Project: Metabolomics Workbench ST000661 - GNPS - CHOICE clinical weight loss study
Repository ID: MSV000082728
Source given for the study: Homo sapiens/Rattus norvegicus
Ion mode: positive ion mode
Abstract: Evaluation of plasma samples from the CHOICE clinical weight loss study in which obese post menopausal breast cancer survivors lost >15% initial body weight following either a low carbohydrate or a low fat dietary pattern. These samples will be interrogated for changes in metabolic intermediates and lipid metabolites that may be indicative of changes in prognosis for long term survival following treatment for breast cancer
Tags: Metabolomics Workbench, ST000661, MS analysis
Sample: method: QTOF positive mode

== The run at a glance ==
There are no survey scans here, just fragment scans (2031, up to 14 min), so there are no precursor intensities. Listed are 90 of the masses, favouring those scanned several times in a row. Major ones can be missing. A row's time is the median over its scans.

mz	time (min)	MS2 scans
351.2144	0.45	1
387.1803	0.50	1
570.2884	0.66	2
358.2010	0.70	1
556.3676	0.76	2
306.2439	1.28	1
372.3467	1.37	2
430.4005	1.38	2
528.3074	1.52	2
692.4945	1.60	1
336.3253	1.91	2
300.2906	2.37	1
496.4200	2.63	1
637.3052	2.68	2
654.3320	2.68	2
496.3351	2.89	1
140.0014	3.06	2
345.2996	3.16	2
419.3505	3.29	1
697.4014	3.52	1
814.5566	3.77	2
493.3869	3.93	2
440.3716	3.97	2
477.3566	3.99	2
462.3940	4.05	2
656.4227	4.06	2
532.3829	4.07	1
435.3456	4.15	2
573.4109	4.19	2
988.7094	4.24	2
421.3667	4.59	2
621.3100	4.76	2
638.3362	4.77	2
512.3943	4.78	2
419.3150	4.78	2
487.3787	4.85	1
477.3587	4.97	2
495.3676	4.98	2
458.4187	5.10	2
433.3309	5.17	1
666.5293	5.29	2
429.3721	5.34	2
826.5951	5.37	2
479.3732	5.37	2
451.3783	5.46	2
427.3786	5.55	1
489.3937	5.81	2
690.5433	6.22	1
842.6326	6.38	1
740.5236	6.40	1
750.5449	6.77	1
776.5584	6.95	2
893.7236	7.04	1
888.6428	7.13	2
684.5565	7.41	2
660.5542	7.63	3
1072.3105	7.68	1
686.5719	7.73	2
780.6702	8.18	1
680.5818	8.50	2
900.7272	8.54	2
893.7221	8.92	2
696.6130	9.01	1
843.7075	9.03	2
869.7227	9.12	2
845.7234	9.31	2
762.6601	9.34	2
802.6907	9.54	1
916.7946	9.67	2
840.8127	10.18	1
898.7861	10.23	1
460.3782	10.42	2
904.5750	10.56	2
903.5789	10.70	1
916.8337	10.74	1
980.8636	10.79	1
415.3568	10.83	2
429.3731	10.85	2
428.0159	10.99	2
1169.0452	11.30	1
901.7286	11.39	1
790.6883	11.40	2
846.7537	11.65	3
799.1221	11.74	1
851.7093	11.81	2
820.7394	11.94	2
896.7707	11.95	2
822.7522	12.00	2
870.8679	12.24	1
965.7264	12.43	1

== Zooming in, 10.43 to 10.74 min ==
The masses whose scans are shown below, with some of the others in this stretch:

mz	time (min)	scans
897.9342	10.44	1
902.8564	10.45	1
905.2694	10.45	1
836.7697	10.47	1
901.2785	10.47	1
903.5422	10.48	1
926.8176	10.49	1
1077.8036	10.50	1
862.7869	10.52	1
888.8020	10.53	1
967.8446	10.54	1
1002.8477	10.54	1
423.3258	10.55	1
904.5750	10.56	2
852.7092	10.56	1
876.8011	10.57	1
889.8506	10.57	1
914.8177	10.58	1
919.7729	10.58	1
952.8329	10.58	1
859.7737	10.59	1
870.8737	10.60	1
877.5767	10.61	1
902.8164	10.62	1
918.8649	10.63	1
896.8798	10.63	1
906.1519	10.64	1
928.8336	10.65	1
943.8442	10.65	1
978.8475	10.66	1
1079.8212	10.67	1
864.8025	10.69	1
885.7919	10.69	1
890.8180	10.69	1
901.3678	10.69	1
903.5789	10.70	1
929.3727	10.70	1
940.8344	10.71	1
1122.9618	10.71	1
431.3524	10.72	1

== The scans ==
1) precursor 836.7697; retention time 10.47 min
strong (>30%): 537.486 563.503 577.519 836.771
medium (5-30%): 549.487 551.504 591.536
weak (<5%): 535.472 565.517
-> [M+NH4]+ of TG 49:1, C52H98O6 (rule-based lipid annotation).

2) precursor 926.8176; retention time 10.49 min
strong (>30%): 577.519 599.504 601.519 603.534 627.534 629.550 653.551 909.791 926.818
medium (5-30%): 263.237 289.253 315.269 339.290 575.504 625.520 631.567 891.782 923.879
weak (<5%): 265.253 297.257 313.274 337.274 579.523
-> triacylglycerol; TG 56:5; C59H104O6; [M+NH4]+.

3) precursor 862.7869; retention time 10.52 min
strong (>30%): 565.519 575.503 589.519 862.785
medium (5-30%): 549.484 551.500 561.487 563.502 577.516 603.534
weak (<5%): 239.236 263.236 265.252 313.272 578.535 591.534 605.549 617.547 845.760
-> Lipid: TG 51:2 (C54H100O6, [M+NH4]+).

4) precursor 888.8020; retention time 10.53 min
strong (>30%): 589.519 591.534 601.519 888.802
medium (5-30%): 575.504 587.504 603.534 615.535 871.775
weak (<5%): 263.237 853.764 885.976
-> triacylglycerol; TG 53:3; C56H102O6; [M+NH4]+.

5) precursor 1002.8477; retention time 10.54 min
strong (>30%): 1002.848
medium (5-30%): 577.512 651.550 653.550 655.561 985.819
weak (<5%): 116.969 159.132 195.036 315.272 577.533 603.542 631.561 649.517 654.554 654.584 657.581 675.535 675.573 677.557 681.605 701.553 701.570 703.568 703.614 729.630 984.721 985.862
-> Composition C65H112NO6+; not identified further. Class: Glycerolipids.

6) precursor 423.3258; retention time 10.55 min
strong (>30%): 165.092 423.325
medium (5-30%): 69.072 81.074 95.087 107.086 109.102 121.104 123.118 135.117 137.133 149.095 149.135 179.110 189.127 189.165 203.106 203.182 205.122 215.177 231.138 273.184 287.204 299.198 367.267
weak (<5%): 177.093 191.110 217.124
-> Composition C29H43O2+; not identified further. Class: Prenol lipids.

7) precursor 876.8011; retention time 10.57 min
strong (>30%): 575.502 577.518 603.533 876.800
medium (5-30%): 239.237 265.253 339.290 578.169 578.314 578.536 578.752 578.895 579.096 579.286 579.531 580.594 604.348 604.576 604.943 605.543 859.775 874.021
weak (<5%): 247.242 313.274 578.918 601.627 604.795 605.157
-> Lipid: TG 52:2 (C55H102O6, [M+NH4]+).

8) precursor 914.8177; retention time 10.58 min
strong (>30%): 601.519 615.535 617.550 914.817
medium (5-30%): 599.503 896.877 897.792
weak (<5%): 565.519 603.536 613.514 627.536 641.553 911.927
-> triacylglycerol; TG 55:4; C58H104O6; [M+NH4]+.

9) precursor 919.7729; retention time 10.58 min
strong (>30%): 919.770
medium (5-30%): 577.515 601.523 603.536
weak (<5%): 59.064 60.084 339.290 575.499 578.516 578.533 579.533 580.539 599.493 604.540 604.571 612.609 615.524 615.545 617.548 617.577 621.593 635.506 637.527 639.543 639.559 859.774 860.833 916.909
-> Appears at about the same time as scan 8, and together they fit one molecule, C58H104O6, as [M+NH4]+ there and [M+Na]+ here. That would make the ion C58H104NaO6+.

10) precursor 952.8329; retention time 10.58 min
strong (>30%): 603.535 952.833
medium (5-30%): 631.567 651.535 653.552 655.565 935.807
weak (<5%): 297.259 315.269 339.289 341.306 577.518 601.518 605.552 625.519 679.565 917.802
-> Lipid: TG 58:6 (C61H106O6, [M+NH4]+).

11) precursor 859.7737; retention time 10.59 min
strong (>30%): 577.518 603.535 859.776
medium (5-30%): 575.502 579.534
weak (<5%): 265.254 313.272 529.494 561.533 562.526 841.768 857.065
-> Elutes with scan 7, and the two masses fit one molecule, C55H102O6, as [M+NH4]+ there and [M+H]+ here. That would make the ion C55H103O6+.

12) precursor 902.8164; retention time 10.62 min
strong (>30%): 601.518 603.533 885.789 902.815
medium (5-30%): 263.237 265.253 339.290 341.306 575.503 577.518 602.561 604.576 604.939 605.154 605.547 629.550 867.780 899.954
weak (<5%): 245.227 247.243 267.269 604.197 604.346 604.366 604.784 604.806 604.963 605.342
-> Lipid: TG 54:3 (C57H104O6, [M+NH4]+).

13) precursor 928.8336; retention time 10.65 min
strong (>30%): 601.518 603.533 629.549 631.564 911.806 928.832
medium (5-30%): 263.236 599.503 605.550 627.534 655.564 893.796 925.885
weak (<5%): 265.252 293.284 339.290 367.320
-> Lipid: TG 56:4 (C59H106O6, [M+NH4]+).

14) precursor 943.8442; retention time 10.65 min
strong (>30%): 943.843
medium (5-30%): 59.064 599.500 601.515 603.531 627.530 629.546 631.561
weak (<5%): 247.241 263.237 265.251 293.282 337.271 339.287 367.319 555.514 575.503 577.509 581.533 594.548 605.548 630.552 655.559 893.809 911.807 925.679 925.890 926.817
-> Composition C59H111N2O6+; not identified further. Another ion of the same compound would help confirm this.

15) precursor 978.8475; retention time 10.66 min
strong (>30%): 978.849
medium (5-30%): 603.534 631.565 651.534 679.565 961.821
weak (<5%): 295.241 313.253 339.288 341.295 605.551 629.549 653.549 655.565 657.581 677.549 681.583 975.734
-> triacylglycerol; TG 60:7; C63H108O6; [M+NH4]+.

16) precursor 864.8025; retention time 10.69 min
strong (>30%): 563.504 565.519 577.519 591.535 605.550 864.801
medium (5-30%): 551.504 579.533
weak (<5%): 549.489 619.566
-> Lipid: TG 51:1 (C54H102O6, [M+NH4]+). Only the total of carbons and double bonds is known.

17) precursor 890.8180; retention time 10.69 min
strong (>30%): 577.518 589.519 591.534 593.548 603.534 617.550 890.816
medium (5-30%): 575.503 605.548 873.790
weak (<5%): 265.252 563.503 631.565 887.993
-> triacylglycerol; TG 53:2; C56H104O6; [M+NH4]+.

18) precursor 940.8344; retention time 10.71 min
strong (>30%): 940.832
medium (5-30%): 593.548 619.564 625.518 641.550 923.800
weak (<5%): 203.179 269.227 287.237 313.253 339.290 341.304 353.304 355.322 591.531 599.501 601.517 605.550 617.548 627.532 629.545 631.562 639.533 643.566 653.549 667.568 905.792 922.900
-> Composition C60H110NO6+; not identified further. Class: Glycerolipids.

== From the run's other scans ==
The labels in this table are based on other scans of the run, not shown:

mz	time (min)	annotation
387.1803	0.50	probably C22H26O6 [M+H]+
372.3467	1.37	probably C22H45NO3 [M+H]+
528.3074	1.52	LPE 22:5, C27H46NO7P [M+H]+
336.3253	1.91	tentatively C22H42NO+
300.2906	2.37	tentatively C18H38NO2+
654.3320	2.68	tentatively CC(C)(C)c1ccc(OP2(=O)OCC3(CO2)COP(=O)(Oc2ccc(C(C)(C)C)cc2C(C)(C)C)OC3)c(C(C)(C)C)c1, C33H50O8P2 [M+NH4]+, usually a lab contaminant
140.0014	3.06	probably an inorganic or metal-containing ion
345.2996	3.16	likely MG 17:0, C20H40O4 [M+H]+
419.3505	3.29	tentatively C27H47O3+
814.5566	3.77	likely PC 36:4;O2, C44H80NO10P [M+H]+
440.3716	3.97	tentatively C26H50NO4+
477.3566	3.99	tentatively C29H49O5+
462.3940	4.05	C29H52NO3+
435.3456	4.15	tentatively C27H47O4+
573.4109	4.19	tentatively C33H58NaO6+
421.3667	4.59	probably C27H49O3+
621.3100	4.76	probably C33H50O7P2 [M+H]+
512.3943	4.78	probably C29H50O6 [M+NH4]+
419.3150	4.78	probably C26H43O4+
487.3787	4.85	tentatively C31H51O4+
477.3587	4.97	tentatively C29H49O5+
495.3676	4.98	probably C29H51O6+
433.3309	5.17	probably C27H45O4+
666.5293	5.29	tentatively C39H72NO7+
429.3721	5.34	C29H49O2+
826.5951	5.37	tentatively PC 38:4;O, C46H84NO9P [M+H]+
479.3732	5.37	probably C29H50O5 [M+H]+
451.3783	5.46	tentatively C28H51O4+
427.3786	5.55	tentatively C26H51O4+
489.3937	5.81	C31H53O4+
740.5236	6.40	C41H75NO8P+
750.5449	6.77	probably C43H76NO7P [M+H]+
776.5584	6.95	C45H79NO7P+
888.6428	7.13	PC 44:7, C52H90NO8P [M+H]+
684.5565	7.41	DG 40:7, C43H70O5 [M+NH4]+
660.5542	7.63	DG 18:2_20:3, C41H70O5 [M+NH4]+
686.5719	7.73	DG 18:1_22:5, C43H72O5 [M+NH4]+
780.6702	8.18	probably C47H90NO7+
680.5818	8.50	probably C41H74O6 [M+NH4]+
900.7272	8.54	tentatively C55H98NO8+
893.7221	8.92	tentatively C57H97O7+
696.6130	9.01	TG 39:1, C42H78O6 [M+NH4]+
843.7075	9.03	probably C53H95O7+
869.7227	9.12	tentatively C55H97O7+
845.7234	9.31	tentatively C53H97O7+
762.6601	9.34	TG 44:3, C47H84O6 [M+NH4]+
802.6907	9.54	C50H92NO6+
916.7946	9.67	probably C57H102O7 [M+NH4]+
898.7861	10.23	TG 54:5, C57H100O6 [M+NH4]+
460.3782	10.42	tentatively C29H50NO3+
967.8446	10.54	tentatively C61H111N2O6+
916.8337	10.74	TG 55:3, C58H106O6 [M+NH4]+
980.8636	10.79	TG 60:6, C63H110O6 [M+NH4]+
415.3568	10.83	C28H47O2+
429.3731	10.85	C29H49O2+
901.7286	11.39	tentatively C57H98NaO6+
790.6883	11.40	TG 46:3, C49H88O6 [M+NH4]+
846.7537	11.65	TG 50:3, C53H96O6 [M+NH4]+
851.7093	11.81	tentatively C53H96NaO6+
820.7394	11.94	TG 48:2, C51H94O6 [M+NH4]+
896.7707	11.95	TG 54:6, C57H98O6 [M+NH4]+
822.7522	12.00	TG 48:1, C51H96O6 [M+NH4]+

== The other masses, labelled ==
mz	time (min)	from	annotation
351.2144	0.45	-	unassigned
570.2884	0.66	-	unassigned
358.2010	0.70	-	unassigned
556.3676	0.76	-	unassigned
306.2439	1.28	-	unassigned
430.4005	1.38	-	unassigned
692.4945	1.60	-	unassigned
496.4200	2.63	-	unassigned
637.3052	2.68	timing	probably [M+H]+ of the molecule that gives 654.3320 (C33H50O8P2), usually a lab contaminant
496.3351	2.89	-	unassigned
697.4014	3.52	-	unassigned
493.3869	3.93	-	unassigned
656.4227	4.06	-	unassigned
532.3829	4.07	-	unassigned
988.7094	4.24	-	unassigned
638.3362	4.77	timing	probably [M+NH4]+ of the molecule that gives 621.3100 (C33H50O7P2)
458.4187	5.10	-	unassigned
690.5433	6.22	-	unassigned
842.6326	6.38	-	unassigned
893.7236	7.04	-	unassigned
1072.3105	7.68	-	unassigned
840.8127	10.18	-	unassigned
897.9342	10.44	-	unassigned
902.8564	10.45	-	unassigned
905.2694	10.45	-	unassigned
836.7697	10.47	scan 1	TG 49:1, C52H98O6 [M+NH4]+
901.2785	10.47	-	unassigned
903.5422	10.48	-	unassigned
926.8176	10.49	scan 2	TG 56:5, C59H104O6 [M+NH4]+
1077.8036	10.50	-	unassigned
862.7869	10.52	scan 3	TG 51:2, C54H100O6 [M+NH4]+
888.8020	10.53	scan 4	TG 53:3, C56H102O6 [M+NH4]+
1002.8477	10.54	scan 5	C65H112NO6+
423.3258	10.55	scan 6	C29H43O2+
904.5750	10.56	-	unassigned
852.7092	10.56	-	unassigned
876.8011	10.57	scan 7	TG 52:2, C55H102O6 [M+NH4]+
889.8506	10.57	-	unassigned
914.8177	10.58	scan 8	TG 55:4, C58H104O6 [M+NH4]+
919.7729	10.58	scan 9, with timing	probably [M+Na]+ of the molecule that gives 914.8177 (TG 55:4)
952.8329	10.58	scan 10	TG 58:6, C61H106O6 [M+NH4]+
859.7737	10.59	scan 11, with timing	probably [M+H]+ of the molecule that gives 876.8011 (TG 52:2)
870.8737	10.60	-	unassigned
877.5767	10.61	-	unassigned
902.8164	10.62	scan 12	TG 54:3, C57H104O6 [M+NH4]+
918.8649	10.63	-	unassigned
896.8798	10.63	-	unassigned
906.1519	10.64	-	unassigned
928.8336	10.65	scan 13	TG 56:4, C59H106O6 [M+NH4]+
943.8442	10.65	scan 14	probably C59H111N2O6+
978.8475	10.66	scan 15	TG 60:7, C63H108O6 [M+NH4]+
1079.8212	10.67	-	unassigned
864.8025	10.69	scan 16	TG 51:1, C54H102O6 [M+NH4]+
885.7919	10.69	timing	probably [M+H]+ of the molecule that gives 902.8164 (TG 54:3)
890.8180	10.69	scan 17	TG 53:2, C56H104O6 [M+NH4]+
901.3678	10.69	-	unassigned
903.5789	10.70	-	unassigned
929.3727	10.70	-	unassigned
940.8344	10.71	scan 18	C60H110NO6+
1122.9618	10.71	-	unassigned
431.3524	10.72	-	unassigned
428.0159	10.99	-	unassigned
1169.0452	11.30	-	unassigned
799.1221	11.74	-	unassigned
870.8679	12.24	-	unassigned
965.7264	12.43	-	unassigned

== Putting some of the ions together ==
- At 2.68 min, 2 masses probably come from one molecule, tentatively CC(C)(C)c1ccc(OP2(=O)OCC3(CO2)COP(=O)(Oc2ccc(C(C)(C)C)cc2C(C)(C)C)OC3)c(C(C)(C)C)c1 (C33H50O8P2), usually a lab contaminant: 654.3320 [M+NH4]+ and 637.3052 [M+H]+.
- At 4.76 min, 2 masses probably come from one molecule, C33H50O7P2: 621.3100 [M+H]+ and 638.3362 [M+NH4]+.
- At 10.57 min, 2 masses probably come from one molecule, TG 52:2 (C55H102O6): 876.8011 [M+NH4]+ and 859.7737 [M+H]+.
- At 10.58 min, 2 masses probably come from one molecule, TG 55:4 (C58H104O6): 914.8177 [M+NH4]+ and 919.7729 [M+Na]+.
- At 10.62 min, 2 masses probably come from one molecule, TG 54:3 (C57H104O6): 902.8164 [M+NH4]+ and 885.7919 [M+H]+.